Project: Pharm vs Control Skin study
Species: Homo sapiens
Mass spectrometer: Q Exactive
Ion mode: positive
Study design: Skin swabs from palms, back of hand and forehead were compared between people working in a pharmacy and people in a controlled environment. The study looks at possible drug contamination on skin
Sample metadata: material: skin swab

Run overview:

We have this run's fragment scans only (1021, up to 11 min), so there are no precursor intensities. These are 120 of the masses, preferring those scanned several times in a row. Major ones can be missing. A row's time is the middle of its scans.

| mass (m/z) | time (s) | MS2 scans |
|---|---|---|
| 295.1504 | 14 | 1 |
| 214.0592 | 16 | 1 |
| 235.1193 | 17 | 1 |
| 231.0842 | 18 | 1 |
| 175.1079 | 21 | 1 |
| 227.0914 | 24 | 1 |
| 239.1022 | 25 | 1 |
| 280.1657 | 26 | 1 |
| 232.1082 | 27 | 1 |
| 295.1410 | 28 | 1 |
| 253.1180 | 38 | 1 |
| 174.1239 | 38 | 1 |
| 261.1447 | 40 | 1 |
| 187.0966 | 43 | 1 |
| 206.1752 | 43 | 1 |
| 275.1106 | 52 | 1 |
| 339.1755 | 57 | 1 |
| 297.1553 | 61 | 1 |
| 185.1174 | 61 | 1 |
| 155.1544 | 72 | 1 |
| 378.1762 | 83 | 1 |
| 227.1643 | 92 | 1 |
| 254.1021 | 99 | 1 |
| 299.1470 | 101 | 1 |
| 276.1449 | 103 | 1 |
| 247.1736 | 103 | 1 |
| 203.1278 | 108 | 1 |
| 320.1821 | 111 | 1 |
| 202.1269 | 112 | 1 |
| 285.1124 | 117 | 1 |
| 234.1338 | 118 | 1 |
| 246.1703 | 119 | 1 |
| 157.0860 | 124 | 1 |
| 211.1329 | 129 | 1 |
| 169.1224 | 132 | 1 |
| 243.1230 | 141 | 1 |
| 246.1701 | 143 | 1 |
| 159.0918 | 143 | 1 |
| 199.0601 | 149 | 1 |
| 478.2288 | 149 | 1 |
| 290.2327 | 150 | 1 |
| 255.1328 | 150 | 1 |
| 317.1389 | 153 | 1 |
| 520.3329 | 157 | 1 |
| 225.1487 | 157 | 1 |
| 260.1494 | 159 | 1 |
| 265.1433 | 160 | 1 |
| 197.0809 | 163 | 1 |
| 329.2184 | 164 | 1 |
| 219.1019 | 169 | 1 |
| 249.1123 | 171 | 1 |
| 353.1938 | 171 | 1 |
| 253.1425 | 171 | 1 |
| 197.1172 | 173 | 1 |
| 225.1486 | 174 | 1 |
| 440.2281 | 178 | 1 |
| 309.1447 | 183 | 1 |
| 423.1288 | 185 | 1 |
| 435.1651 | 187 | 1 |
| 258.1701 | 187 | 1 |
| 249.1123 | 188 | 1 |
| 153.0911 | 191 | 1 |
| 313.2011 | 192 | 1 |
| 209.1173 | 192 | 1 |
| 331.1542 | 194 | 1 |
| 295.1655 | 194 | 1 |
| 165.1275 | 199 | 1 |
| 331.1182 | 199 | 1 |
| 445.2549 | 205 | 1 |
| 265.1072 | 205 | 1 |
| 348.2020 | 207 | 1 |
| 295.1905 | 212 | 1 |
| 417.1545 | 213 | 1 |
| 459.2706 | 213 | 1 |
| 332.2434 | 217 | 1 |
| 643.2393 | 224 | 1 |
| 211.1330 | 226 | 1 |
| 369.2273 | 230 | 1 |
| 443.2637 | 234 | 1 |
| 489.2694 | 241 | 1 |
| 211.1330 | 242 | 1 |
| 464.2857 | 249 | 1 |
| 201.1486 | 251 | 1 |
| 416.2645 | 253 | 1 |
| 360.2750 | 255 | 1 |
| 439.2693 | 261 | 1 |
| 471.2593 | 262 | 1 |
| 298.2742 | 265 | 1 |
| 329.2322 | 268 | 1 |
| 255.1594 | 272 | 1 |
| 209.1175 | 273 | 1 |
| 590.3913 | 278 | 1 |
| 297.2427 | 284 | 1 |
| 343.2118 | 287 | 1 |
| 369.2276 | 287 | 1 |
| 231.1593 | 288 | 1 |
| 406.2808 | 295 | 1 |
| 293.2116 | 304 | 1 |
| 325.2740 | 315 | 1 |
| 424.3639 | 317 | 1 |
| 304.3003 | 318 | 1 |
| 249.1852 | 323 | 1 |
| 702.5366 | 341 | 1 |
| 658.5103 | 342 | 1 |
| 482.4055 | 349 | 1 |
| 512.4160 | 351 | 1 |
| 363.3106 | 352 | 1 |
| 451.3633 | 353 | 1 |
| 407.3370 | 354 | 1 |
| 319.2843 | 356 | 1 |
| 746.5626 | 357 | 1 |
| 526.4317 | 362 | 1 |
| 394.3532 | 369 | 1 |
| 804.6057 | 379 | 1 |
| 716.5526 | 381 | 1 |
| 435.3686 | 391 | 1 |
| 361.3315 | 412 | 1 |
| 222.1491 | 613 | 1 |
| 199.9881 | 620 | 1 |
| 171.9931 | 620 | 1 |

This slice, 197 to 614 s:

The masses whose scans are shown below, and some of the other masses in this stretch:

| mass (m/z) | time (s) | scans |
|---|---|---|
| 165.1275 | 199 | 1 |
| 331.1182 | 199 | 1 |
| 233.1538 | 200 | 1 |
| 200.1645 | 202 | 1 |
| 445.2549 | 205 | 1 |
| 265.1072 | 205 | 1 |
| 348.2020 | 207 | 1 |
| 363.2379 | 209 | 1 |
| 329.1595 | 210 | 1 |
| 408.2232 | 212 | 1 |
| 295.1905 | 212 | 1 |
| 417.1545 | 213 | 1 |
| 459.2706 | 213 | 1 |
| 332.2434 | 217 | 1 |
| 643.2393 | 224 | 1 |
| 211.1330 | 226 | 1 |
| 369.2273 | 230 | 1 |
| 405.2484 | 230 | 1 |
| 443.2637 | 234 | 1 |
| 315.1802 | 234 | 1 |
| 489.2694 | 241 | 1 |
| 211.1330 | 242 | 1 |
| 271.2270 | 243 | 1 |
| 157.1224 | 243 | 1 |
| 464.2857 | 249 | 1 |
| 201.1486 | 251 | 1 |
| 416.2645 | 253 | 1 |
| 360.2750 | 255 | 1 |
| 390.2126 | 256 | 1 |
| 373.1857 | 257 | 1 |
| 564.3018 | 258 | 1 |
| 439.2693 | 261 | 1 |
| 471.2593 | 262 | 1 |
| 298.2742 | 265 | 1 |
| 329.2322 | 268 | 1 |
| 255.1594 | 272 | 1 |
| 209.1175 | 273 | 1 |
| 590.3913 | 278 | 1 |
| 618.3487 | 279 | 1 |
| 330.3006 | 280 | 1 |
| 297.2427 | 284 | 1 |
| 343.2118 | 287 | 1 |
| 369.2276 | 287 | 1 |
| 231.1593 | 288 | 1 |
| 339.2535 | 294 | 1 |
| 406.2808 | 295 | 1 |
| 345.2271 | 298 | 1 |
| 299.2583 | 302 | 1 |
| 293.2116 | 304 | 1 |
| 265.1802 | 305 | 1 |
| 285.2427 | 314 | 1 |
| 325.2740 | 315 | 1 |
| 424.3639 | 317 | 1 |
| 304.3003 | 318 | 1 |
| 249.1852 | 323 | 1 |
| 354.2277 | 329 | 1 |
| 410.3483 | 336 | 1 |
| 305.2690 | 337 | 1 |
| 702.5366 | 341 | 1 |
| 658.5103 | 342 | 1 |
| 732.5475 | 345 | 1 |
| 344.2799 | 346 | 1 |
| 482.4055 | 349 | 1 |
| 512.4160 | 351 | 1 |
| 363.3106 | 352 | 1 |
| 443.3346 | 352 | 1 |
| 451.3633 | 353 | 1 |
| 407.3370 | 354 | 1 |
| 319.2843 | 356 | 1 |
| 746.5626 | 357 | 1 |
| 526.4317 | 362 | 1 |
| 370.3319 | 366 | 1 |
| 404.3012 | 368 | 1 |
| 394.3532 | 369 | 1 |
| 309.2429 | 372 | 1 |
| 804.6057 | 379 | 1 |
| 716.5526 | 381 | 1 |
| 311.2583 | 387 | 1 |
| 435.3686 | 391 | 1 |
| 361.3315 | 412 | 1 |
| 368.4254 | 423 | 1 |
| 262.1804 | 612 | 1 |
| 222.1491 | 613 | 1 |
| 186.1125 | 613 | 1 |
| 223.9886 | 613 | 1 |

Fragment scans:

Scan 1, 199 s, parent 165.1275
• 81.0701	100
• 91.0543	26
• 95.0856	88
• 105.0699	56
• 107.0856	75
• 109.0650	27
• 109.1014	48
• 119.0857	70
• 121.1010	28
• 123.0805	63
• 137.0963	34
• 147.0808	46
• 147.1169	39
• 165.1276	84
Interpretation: Ion formula C11H17O+; adduct and structure open. Confidence 1.00.
Peak assignments: 81.0701 C6H9+ (C5H8O lost) | 91.0543 C7H7+ (C4H10O lost) | 95.0856 C7H11+ (C4H6O lost) | 105.0699 C8H9+ (C3H8O lost) | 107.0856 C8H11+ (C3H6O lost) | 109.0650 C7H9O+ (C4H8 lost) | 109.1014 C8H13+ (C3H4O lost) | 119.0857 C9H11+ (C2H6O lost) | 121.1010 C9H13+ (C2H4O lost) | 123.0805 C8H11O+ (C3H6 lost) | 137.0963 C9H13O+ (C2H4 lost) | 147.1169 C11H15+ (H2O lost) | 165.1276 precursor

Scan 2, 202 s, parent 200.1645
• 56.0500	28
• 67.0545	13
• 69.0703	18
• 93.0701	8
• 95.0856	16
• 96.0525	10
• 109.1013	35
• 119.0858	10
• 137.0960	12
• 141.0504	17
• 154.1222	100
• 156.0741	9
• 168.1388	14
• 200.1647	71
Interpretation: Ion formula C11H22NO2+; adduct and structure open. Confidence 1.00.
Peak assignments: 56.0500 C3H6N+ | 67.0545 C5H7+ | 69.0703 C5H9+ | 93.0701 C7H9+ | 95.0856 C7H11+ | 109.1013 C8H13+ (C3H9NO2 lost) | 119.0858 C9H11+ | 137.0960 C9H13O+ | 154.1222 C9H16NO+ (C2H6O lost) | 168.1388 C10H18NO+ (CH4O lost) | 200.1647 precursor

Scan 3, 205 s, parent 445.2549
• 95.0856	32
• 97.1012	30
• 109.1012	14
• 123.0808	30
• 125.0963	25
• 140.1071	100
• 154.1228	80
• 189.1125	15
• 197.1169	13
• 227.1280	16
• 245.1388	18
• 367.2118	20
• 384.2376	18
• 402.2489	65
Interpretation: Ion C21H37N2O8+, likely [M+H]+ of C21H36N2O8; structure open. Confidence 0.92.
Peak assignments: 95.0856 C7H11+ | 97.1012 C7H13+ | 109.1012 C8H13+ | 123.0808 C8H11O+ | 125.0963 C8H13O+ | 140.1071 C8H14NO+ | 154.1228 C9H16NO+ | 189.1125 C9H17O4+ | 197.1169 C11H17O3+ | 227.1280 C12H19O4+ | 245.1388 C12H21O5+ | 367.2118 C20H31O6+ (CH6N2O2 lost) | 384.2376 C20H34NO6+ (CH3NO2 lost) | 402.2489 C20H36NO7+ (HNCO lost)

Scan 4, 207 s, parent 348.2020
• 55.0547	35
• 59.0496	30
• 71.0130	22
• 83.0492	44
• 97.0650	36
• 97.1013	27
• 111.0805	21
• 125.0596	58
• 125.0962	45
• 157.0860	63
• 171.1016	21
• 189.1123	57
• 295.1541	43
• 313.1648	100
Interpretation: Ion C16H30NO7+, likely [M+NH4]+ of C16H26O7; structure open. Confidence 0.81.
Peak assignments: 55.0547 C4H7+ | 59.0496 C3H7O+ | 71.0130 C3H3O2+ | 83.0492 C5H7O+ | 97.0650 C6H9O+ | 97.1013 C7H13+ | 111.0805 C7H11O+ | 125.0596 C7H9O2+ | 125.0962 C8H13O+ | 157.0860 C8H13O3+ | 171.1016 C9H15O3+ | 189.1123 C9H17O4+ | 295.1541 C16H23O5+ (2 H2O + NH3 lost) | 313.1648 C16H25O6+ (H2O + NH3 lost)

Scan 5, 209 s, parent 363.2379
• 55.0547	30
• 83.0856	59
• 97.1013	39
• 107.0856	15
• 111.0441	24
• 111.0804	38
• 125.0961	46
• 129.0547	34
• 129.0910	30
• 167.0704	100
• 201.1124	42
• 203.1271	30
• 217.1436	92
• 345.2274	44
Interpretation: Ion C18H35O7+, likely [M+H]+ of C18H34O7; structure open. Confidence 0.95.
Peak assignments: 55.0547 C4H7+ | 83.0856 C6H11+ | 97.1013 C7H13+ | 107.0856 C8H11+ | 111.0441 C6H7O2+ | 111.0804 C7H11O+ | 125.0961 C8H13O+ | 129.0547 C6H9O3+ | 129.0910 C7H13O2+ | 167.0704 C9H11O3+ | 201.1124 C10H17O4+ | 203.1271 C10H19O4+ | 217.1436 C11H21O4+ | 345.2274 C18H33O6+ (H2O lost)

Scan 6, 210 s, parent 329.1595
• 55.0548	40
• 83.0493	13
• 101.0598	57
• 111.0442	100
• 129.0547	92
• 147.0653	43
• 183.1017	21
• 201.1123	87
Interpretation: Ion formula C16H25O7+; adduct and structure open. Confidence 0.99.
Structure candidates for C16H26O8 [M+H-H2O]+, most likely first: 6-[4-(5-carboxypentanoyloxy)butoxy]-6-oxohexanoic acid, O=C(O)CCCCC(=O)OCCCCOC(=O)CCCCC(=O)O (31%) | 6-[3-(5-carboxypentanoyloxy)butoxy]-6-oxohexanoic acid, CC(CCOC(=O)CCCCC(=O)O)OC(=O)CCCCC(=O)O (12%) | CC(COC(=O)CCCCC(=O)O)COC(=O)CCCCC(=O)O (12%) | none of these (45%)
Peak assignments: 55.0548 C4H7+ | 83.0493 C5H7O+ | 101.0598 C5H9O2+ | 111.0442 C6H7O2+ | 129.0547 C6H9O3+ | 147.0653 C6H11O4+ | 183.1017 C10H15O3+ | 201.1123 C10H17O4+

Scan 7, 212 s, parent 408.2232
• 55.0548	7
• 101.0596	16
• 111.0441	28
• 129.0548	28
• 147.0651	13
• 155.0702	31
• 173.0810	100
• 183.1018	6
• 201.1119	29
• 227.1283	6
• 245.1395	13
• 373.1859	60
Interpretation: Ion C18H34NO9+, likely [M+NH4]+ of C18H30O9; structure open. Confidence 1.00.
Structure candidates for C18H30O9 [M+NH4]+, most likely first: O=C(O)CCCCC(=O)OCCCCOC(=O)CCCCC(=O)OCCO (in silico) (13%) | none of these (87%)
Peak assignments: 55.0548 C4H7+ | 101.0596 C5H9O2+ | 111.0441 C6H7O2+ | 129.0548 C6H9O3+ | 147.0651 C6H11O4+ | 155.0702 C8H11O3+ | 173.0810 C8H13O4+ | 183.1018 C10H15O3+ | 201.1119 C10H17O4+ | 227.1283 C12H19O4+ | 245.1395 C12H21O5+ | 373.1859 C18H29O8+ (H2O + NH3 lost)

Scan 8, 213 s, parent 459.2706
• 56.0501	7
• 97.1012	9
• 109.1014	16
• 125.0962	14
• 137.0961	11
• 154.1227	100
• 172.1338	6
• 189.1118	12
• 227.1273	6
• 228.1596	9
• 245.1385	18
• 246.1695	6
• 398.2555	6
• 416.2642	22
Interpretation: Ion C22H39N2O8+, likely [M+H]+ of C22H38N2O8; structure open. Confidence 0.91.
Peak assignments: 56.0501 C3H6N+ | 97.1012 C7H13+ | 109.1014 C8H13+ | 125.0962 C8H13O+ | 137.0961 C9H13O+ | 154.1227 C9H16NO+ | 172.1338 C9H18NO2+ | 189.1118 C9H17O4+ | 227.1273 C12H19O4+ | 228.1596 C12H22NO3+ | 245.1385 C12H21O5+ | 246.1695 C12H24NO4+ | 416.2642 C21H38NO7+ (HNCO lost)

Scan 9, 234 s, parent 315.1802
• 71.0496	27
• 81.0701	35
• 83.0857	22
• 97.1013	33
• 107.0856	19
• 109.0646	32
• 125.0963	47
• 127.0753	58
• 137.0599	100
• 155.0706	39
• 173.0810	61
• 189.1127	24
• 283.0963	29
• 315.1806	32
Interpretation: Best ion formula, uncertain: C16H27O6+. Confidence 0.77.
Peak assignments: 71.0496 C4H7O+ | 81.0701 C6H9+ | 83.0857 C6H11+ | 97.1013 C7H13+ | 107.0856 C8H11+ | 109.0646 C7H9O+ | 125.0963 C8H13O+ | 127.0753 C7H11O2+ | 137.0599 C8H9O2+ | 155.0706 C8H11O3+ | 173.0810 C8H13O4+ | 189.1127 C9H17O4+ | 315.1806 precursor

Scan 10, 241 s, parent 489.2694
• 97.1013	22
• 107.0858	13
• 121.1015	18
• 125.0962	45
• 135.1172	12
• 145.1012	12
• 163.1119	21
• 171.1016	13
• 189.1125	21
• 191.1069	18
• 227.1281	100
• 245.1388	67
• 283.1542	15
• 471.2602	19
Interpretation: Ion formula C24H41O10+; adduct and structure open. Confidence 0.98.
Peak assignments: 97.1013 C7H13+ | 107.0858 C8H11+ | 121.1015 C9H13+ | 125.0962 C8H13O+ | 135.1172 C10H15+ | 145.1012 C11H13+ | 163.1119 C11H15O+ | 171.1016 C9H15O3+ | 189.1125 C9H17O4+ | 191.1069 C12H15O2+ | 227.1281 C12H19O4+ | 245.1388 C12H21O5+ | 283.1542 C15H23O5+ | 471.2602 C24H39O9+ (H2O lost)

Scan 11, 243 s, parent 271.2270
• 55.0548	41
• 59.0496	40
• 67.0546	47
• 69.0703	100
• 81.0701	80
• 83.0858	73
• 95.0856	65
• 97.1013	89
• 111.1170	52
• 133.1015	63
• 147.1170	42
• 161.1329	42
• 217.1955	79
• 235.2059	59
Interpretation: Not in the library, but it fragments like 12-Hydroxy lauric acid (O=C(O)CCCCCCCCCCCO) offset by +54.0470 = +C4H6. That gives C16H30O3 ([M+H]+). The formula is firmer than the structure.
Peak assignments: 55.0548 C4H7+ | 59.0496 C3H7O+ | 67.0546 C5H7+ | 69.0703 C5H9+ | 81.0701 C6H9+ | 83.0858 C6H11+ | 95.0856 C7H11+ | 97.1013 C7H13+ | 111.1170 C8H15+ | 133.1015 C10H13+ | 147.1170 C11H15+ | 217.1955 C16H25+ (3 H2O lost) | 235.2059 C16H27O+ (2 H2O lost)

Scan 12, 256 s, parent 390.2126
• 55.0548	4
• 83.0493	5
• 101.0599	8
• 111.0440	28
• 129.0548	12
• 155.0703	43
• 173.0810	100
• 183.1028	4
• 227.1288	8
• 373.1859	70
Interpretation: Ion C18H32NO8+, likely [M+NH4]+ of C18H28O8; structure open. Confidence 1.00.
Structure candidates for C18H28O8 [M+NH4]+, most likely first: O=C1CCCCC(=O)OCCOC(=O)CCCCC(=O)OCCCCO1 (in silico) (11%) | none of these (89%)
Peak assignments: 55.0548 C4H7+ | 83.0493 C5H7O+ | 101.0599 C5H9O2+ | 111.0440 C6H7O2+ | 129.0548 C6H9O3+ | 155.0703 C8H11O3+ | 173.0810 C8H13O4+ | 227.1288 C12H19O4+ | 373.1859 C18H29O8+ (NH3 lost)

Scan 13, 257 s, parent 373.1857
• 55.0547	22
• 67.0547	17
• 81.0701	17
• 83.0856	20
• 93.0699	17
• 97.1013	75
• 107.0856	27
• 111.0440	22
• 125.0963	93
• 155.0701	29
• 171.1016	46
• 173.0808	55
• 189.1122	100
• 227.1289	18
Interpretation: Elutes with scan 12, and the two masses fit one molecule, C18H28O8, as [M+NH4]+ there and [M+H]+ here. The ion is then C18H29O8+.
Peak assignments: 55.0547 C4H7+ | 67.0547 C5H7+ | 81.0701 C6H9+ | 83.0856 C6H11+ | 93.0699 C7H9+ | 97.1013 C7H13+ | 107.0856 C8H11+ | 111.0440 C6H7O2+ | 125.0963 C8H13O+ | 155.0701 C8H11O3+ | 171.1016 C9H15O3+ | 173.0808 C8H13O4+ | 189.1122 C9H17O4+ | 227.1289 C12H19O4+

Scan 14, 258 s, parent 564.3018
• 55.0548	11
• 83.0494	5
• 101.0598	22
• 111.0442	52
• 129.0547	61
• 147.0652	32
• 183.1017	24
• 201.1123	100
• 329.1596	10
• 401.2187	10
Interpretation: Ion C26H46NO12+, likely [M+NH4]+ of C26H42O12; structure open. Confidence 0.98.
Structure candidates for C26H42O12 [M+NH4]+, most likely first: O=C(O)CCCCC(=O)OCCCCOC(=O)CCCCC(=O)OCCCCOC(=O)CCCCC(=O)O (in silico) (18%) | none of these (82%)
Peak assignments: 55.0548 C4H7+ | 83.0494 C5H7O+ | 101.0598 C5H9O2+ | 111.0442 C6H7O2+ | 129.0547 C6H9O3+ | 147.0652 C6H11O4+ | 183.1017 C10H15O3+ | 201.1123 C10H17O4+ | 329.1596 C16H25O7+

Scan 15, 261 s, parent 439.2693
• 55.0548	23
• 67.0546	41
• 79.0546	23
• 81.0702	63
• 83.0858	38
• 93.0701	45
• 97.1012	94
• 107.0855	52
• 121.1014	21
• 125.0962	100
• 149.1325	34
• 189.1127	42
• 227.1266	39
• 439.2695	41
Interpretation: Best ion formula, uncertain: C24H39O7+. Confidence 0.74.
Peak assignments: 55.0548 C4H7+ | 67.0546 C5H7+ | 79.0546 C6H7+ | 81.0702 C6H9+ | 83.0858 C6H11+ | 93.0701 C7H9+ | 97.1012 C7H13+ | 107.0855 C8H11+ | 121.1014 C9H13+ | 125.0962 C8H13O+ | 149.1325 C11H17+ | 189.1127 C9H17O4+ | 439.2695 precursor

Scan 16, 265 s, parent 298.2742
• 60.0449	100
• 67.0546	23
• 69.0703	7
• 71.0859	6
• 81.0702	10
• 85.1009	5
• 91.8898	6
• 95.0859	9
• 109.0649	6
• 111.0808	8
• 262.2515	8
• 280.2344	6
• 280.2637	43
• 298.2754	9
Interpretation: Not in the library, but it fragments like a known compound (CCCCCCCCCCCCCCCC(=O)NCC(C)O) offset by -16.0313 = -CH4. Ion C18H36NO2+, neutral C18H35NO2. The scaffold is a hypothesis.
Peak assignments: 60.0449 C2H6NO+ | 67.0546 C5H7+ | 69.0703 C5H9+ | 81.0702 C6H9+ | 85.1009 C6H13+ | 95.0859 C7H11+ | 280.2637 C18H34NO+ (H2O lost) | 298.2754 precursor

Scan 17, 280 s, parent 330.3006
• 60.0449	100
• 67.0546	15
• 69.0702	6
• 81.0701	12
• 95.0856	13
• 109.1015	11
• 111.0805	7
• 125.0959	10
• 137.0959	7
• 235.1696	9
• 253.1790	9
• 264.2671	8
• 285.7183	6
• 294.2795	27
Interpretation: Ion C19H40NO3+, likely [M+H]+ of C19H39NO3; structure open. Confidence 0.91.
Structure candidates for C19H39NO3 [M+H]+, most likely first: Penaresidin A, CCC(C)C(O)CCCCCCCCCCC1NC(CO)C1O (6%) | CCC(C)CC(O)CCCCCCCCCC1NC(CO)C1O (4%) | none of these (90%)
Peak assignments: 60.0449 C2H6NO+ | 67.0546 C5H7+ | 69.0702 C5H9+ | 81.0701 C6H9+ | 95.0856 C7H11+ | 109.1015 C8H13+ | 111.0805 C7H11O+ | 125.0959 C8H13O+ | 137.0959 C9H13O+ | 294.2795 C19H36NO+ (2 H2O lost)

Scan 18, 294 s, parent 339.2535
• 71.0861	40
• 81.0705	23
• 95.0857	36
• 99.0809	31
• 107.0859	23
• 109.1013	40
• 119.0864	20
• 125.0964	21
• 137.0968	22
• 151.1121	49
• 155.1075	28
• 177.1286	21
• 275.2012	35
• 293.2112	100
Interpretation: Ion C20H35O4+, likely [M+H]+ of C20H34O4; structure open. Confidence 0.78.
Peak assignments: 71.0861 C5H11+ | 81.0705 C6H9+ | 95.0857 C7H11+ | 99.0809 C6H11O+ | 107.0859 C8H11+ | 109.1013 C8H13+ | 119.0864 C9H11+ | 125.0964 C8H13O+ | 137.0968 C9H13O+ | 151.1121 C10H15O+ | 155.1075 C9H15O2+ | 177.1286 C12H17O+ | 275.2012 C18H27O2+ | 293.2112 C18H29O3+ (C2H6O lost)

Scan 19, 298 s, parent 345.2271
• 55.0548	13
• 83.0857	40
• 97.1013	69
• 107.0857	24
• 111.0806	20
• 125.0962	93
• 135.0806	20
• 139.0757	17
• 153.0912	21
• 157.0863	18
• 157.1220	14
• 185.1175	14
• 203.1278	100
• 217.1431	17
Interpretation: Ion C18H33O6+, likely [M+H]+ of C18H32O6; structure open. Confidence 0.94.
Peak assignments: 55.0548 C4H7+ | 83.0857 C6H11+ | 97.1013 C7H13+ | 107.0857 C8H11+ | 111.0806 C7H11O+ | 125.0962 C8H13O+ | 135.0806 C9H11O+ | 139.0757 C8H11O2+ | 153.0912 C9H13O2+ | 157.0863 C8H13O3+ | 157.1220 C9H17O2+ | 185.1175 C10H17O3+ | 203.1278 C10H19O4+ | 217.1431 C11H21O4+

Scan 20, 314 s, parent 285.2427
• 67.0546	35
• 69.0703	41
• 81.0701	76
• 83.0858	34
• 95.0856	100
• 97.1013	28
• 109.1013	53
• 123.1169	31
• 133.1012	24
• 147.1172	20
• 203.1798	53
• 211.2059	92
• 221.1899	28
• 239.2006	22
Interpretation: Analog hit: FA 18:2;O | [M+H]+ | delta -12.0000 | -C. Formula C17H32O3, [M+H]+. The formula is firmer than the structure.
Peak assignments: 67.0546 C5H7+ | 69.0703 C5H9+ | 81.0701 C6H9+ | 83.0858 C6H11+ | 95.0856 C7H11+ | 97.1013 C7H13+ | 109.1013 C8H13+ | 123.1169 C9H15+ | 133.1012 C10H13+ | 147.1172 C11H15+

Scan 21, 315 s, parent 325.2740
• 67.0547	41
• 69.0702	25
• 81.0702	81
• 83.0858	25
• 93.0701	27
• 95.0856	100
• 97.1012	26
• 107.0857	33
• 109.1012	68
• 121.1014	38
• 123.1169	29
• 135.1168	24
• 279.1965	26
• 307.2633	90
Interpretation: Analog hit: FA 18:1 | [M+H]+ | delta +42.0106 | +C2H2O. Likely C20H36O3, observed as [M+H]+. The link is tentative.
Peak assignments: 67.0547 C5H7+ | 69.0702 C5H9+ | 81.0702 C6H9+ | 83.0858 C6H11+ | 93.0701 C7H9+ | 95.0856 C7H11+ | 97.1012 C7H13+ | 107.0857 C8H11+ | 109.1012 C8H13+ | 121.1014 C9H13+ | 123.1169 C9H15+ | 135.1168 C10H15+ | 307.2633 C20H35O2+ (H2O lost)

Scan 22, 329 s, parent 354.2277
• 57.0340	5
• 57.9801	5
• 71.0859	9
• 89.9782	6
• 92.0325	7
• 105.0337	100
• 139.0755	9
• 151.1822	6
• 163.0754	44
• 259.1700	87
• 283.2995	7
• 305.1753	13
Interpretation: Best ion formula, uncertain: C19H32NO5+. Confidence 0.54.
Peak assignments: 57.0340 C3H5O+ | 71.0859 C5H11+ | 105.0337 C7H5O+ | 139.0755 C8H11O2+ | 163.0754 C10H11O2+ | 259.1700 C17H23O2+ | 305.1753 C18H25O4+

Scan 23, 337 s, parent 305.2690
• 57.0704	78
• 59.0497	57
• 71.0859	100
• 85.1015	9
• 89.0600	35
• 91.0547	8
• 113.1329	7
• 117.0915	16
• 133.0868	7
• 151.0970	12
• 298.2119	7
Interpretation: Ion C17H37O4+, likely [M+H]+ of C17H36O4; structure open. Confidence 0.98.
Structure candidates for C17H36O4 [M+H]+, most likely first: CCCCC(CC)COCC(C)OCC(C)OCC(C)O (16%) | 2-[2-(2-undecoxyethoxy)ethoxy]ethanol, CCCCCCCCCCCOCCOCCOCCO (15%) | 2-[2-[2-(2-ethylhexoxy)propoxy]propoxy]propan-1-ol, CCCCC(CC)COC(C)COC(C)COC(C)CO (7%) | 1-[1-(1-octoxypropan-2-yloxy)propan-2-yloxy]propan-2-ol, CCCCCCCCOCC(C)OCC(C)OCC(C)O (5%) | none of these (57%)
Peak assignments: 57.0704 C4H9+ | 59.0497 C3H7O+ | 71.0859 C5H11+ | 85.1015 C6H13+ | 91.0547 C7H7+ | 113.1329 C8H17+ | 117.0915 C6H13O2+ | 151.0970 C6H15O4+

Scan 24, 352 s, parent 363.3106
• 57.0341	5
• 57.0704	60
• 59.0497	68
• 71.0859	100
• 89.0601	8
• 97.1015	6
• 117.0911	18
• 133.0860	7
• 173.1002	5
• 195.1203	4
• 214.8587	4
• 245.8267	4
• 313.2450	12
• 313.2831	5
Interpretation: Ion C20H43O5+, likely [M+H]+ of C20H42O5; structure open. Confidence 0.95. Likely class: Organooxygen compounds.
Structure candidates for C20H42O5 [M+H]+, most likely first: CCCCC(CC)COCC(C)OCC(C)OCC(C)OCC(C)O (17%) | CCCCCCCCOCC(C)OCC(C)OCC(C)OCC(C)O (14%) | 3,6,9,12-Tetraoxatetracosan-1-ol, CCCCCCCCCCCCOCCOCCOCCOCCO (7%) | 2-[2-[2-(2-octoxypropoxy)propoxy]propoxy]propan-1-ol, CCCCCCCCOC(C)COC(C)COC(C)COC(C)CO (4%) | CCCCC(CC)COC(C)COC(C)COC(C)COC(C)CO (3%) | none of these (55%)
Peak assignments: 57.0341 C3H5O+ | 57.0704 C4H9+ | 59.0497 C3H7O+ | 71.0859 C5H11+ | 97.1015 C7H13+ | 117.0911 C6H13O2+

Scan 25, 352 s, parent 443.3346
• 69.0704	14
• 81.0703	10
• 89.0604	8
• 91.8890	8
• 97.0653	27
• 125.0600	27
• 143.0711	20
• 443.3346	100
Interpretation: Ion C23H48NaO6+, likely [M+Na]+ of C23H48O6; structure open. This ion alone may not settle the call. Confidence 0.92.
Peak assignments: 69.0704 C5H9+ | 81.0703 C6H9+ | 97.0653 C6H9O+ | 125.0600 C7H9O2+ | 143.0711 C7H11O3+ | 443.3346 precursor

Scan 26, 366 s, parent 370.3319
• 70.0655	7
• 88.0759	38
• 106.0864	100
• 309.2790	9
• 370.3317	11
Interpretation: [M+H]+ of FA 18:1 amide of diethanolamine, C22H43NO3. Confidence 0.91.
Peak assignments: 70.0655 C4H8N+ | 88.0759 C4H10NO+ | 106.0864 C4H12NO2+ | 309.2790 C20H37O2+ (C2H7NO lost) | 370.3317 precursor

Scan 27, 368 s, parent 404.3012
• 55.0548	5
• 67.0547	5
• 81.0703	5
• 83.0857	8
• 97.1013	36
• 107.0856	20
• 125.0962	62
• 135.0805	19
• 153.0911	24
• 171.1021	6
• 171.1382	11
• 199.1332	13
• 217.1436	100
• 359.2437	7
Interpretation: Ion C21H42NO6+, likely [M+NH4]+ of C21H38O6; structure open. Confidence 0.98.
Structure candidates for C21H38O6 [M+NH4]+, most likely first: CCOC(=O)CCCCCCCOC(=O)CCCCCCCC(=O)OCC (in silico) (12%) | CCOC(=O)CCCCCCCC(=O)OCCCCCCCCCC(=O)O (in silico) (7%) | none of these (81%)
Peak assignments: 55.0548 C4H7+ | 67.0547 C5H7+ | 81.0703 C6H9+ | 83.0857 C6H11+ | 97.1013 C7H13+ | 107.0856 C8H11+ | 125.0962 C8H13O+ | 135.0805 C9H11O+ | 153.0911 C9H13O2+ | 171.1021 C9H15O3+ | 171.1382 C10H19O2+ | 199.1332 C11H19O3+ | 217.1436 C11H21O4+ | 359.2437 C19H35O6+ (C2H7N lost)

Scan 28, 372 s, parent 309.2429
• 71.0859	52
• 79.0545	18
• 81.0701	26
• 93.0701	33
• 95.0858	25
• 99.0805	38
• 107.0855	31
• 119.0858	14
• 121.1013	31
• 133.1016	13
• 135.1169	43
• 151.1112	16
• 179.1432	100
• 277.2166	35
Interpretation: A weak lead: FA 18:3;O methyl ester, C19H32O3, [M+H]+. Confidence 0.64.
Peak assignments: 71.0859 C5H11+ | 79.0545 C6H7+ | 81.0701 C6H9+ | 93.0701 C7H9+ | 95.0858 C7H11+ | 99.0805 C6H11O+ | 107.0855 C8H11+ | 119.0858 C9H11+ | 121.1013 C9H13+ | 133.1016 C10H13+ | 135.1169 C10H15+ | 151.1112 C10H15O+ | 179.1432 C12H19O+ | 277.2166 C18H29O2+ (CH4O lost)

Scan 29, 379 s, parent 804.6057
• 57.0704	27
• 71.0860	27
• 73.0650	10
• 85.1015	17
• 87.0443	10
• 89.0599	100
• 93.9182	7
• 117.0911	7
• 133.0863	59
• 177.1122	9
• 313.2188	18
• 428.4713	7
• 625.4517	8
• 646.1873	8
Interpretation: Ion C40H86NO14+, likely [M+NH4]+ of C40H82O14; structure open. Confidence 0.93.
Structure candidates for C40H82O14 [M+NH4]+, most likely first: CCCCCCCCCCCCCCOCCOCCOCCOCCOCCOCCOCCOCCOCCOCCOCCOCCOCCO (51%) | none of these (49%)
Peak assignments: 57.0704 C4H9+ | 71.0860 C5H11+ | 73.0650 C4H9O+ | 85.1015 C6H13+ | 87.0443 C4H7O2+ | 89.0599 C4H9O2+ | 117.0911 C6H13O2+ | 133.0863 C6H13O3+ | 177.1122 C8H17O4+

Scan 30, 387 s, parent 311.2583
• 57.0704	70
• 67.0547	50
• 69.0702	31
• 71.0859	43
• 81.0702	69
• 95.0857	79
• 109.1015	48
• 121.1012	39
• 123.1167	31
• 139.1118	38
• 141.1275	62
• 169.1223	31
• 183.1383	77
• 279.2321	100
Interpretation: Ion formula C19H35O3+; adduct and structure open. Confidence 1.00. Likely class: Fatty Acyls.
Peak assignments: 57.0704 C4H9+ | 67.0547 C5H7+ | 69.0702 C5H9+ | 71.0859 C5H11+ | 81.0702 C6H9+ | 95.0857 C7H11+ | 109.1015 C8H13+ | 121.1012 C9H13+ | 123.1167 C9H15+ | 139.1118 C9H15O+ | 141.1275 C9H17O+ | 169.1223 C10H17O2+ | 183.1383 C11H19O2+ | 279.2321 C18H31O2+ (CH4O lost)

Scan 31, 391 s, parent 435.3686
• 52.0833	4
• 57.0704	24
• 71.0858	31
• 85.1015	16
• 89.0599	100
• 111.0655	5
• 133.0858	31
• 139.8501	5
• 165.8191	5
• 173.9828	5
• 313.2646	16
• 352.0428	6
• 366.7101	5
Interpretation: [M+H]+ of C24H50O6; a weak lead is CCCCCCCCCCCCCCOCCOCCOCCOCCOCCO or something close to it. Confidence 0.52.
Structure candidates for C24H50O6 [M+H]+, most likely first: CCCCCCCCCCCCCCOCCOCCOCCOCCOCCO (38%) | none of these (62%)
Peak assignments: 57.0704 C4H9+ | 71.0858 C5H11+ | 85.1015 C6H13+

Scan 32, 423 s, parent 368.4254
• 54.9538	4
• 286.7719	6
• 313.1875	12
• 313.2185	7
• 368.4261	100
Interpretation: Best ion formula, uncertain: C25H54N+.

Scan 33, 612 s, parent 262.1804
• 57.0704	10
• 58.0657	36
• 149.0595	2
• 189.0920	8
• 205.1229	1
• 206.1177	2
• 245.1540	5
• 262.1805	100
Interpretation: Ion formula C16H24NO2+; adduct and structure open. Confidence 1.00.
Peak assignments: 57.0704 C4H9+ | 58.0657 C3H8N+ | 149.0595 C9H9O2+ | 189.0920 C12H13O2+ (C4H11N lost) | 205.1229 C13H17O2+ (C3H7N lost) | 206.1177 C12H16NO2+ (C4H8 lost) | 245.1540 C16H21O2+ (NH3 lost) | 262.1805 precursor

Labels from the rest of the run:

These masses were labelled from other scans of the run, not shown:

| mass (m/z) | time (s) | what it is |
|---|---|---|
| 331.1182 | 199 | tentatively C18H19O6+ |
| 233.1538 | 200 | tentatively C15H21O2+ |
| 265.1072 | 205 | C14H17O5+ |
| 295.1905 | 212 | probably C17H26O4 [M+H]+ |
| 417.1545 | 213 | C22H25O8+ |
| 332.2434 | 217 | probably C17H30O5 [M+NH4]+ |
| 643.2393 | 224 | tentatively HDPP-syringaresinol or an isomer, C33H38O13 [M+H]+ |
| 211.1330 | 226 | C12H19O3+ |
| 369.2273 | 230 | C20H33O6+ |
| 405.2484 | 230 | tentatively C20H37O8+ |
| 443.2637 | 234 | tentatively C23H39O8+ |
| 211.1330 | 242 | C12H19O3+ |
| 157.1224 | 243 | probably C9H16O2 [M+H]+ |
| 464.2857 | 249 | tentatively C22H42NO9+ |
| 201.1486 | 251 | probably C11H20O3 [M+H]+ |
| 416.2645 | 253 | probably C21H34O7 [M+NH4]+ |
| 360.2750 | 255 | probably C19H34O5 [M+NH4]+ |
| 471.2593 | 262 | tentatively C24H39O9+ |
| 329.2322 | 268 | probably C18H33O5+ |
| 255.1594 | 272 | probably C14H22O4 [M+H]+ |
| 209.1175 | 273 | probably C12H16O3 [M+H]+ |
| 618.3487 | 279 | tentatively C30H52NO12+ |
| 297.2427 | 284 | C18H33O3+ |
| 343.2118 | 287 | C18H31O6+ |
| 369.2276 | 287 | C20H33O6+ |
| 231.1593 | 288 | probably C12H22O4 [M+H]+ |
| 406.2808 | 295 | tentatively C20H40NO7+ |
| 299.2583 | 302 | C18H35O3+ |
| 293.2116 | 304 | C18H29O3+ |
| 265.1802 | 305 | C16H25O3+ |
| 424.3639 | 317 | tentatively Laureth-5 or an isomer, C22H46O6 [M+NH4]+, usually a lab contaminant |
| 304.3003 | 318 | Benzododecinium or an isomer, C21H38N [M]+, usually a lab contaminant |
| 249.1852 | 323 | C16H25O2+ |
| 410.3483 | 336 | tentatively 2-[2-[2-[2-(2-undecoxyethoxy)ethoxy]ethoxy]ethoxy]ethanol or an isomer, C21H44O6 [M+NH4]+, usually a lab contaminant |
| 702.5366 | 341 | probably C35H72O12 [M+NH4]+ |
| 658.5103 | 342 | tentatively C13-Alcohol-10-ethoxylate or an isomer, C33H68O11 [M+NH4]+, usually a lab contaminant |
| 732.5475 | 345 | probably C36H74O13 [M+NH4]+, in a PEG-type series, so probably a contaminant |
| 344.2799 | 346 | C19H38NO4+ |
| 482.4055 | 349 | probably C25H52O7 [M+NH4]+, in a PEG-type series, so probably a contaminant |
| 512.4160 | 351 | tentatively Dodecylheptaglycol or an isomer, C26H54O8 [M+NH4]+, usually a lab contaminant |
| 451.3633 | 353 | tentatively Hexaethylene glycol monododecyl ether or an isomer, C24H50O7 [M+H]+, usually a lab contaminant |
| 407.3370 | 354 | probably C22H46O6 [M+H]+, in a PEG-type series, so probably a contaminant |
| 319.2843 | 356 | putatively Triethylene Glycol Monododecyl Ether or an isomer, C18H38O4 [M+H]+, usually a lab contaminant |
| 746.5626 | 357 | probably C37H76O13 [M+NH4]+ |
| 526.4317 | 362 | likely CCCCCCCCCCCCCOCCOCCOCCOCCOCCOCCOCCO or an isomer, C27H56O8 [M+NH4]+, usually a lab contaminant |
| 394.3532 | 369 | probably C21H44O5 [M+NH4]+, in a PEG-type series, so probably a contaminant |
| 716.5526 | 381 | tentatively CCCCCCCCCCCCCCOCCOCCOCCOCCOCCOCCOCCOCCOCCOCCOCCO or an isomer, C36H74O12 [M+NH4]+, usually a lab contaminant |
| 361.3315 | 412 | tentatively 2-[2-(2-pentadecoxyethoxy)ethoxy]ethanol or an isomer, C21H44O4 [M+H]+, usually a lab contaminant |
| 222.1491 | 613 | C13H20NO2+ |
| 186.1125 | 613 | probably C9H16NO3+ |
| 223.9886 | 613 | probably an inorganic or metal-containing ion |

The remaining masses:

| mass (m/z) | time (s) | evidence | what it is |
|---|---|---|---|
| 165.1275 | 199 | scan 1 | C11H17O+ |
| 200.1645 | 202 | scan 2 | C11H22NO2+ |
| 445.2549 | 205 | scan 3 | probably C21H36N2O8 [M+H]+ |
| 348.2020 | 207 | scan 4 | probably C16H26O7 [M+NH4]+ |
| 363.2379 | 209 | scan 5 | probably C18H34O7 [M+H]+ |
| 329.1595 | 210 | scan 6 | C16H25O7+ |
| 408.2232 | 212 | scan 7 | probably C18H30O9 [M+NH4]+ |
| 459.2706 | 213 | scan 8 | probably C22H38N2O8 [M+H]+ |
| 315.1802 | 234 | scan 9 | tentatively C16H27O6+ |
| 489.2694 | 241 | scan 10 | C24H41O10+ |
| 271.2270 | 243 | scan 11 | probably C16H30O3 [M+H]+ |
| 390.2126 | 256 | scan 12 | probably C18H28O8 [M+NH4]+ |
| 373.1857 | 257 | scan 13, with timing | probably [M+H]+ of the molecule that gives 390.2126 (C18H28O8) |
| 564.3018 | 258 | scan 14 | probably C26H42O12 [M+NH4]+ |
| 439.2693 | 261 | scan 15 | tentatively C24H39O7+ |
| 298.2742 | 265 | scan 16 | C18H36NO2+ |
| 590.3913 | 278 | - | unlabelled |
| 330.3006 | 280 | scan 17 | probably C19H39NO3 [M+H]+ |
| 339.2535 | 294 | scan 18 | probably C20H34O4 [M+H]+ |
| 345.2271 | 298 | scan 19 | probably C18H32O6 [M+H]+ |
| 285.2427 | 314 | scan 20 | probably C17H32O3 [M+H]+ |
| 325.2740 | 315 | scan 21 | probably C20H36O3 [M+H]+ |
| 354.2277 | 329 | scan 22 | tentatively C19H32NO5+ |
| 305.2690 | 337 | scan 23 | probably C17H36O4 [M+H]+ |
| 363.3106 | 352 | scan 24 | probably C20H42O5 [M+H]+, in a PEG-type series, so probably a contaminant |
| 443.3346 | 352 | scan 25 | probably C23H48O6 [M+Na]+ |
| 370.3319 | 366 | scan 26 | FA 18:1 amide of diethanolamine, C22H43NO3 [M+H]+, usually a lab contaminant |
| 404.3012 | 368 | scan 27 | probably C21H38O6 [M+NH4]+ |
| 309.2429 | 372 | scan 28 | tentatively FA 18:3;O methyl ester, C19H32O3 [M+H]+ |
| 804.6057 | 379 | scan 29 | probably C40H82O14 [M+NH4]+ |
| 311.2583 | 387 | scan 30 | C19H35O3+ |
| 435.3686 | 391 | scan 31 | tentatively CCCCCCCCCCCCCCOCCOCCOCCOCCOCCO or an isomer, C24H50O6 [M+H]+, usually a lab contaminant |
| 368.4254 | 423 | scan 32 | tentatively C25H54N+ |
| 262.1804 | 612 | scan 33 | C16H24NO2+ |

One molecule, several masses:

- At 256 s, 2 masses probably come from one molecule, C18H28O8: 390.2126 [M+NH4]+ and 373.1857 [M+H]+.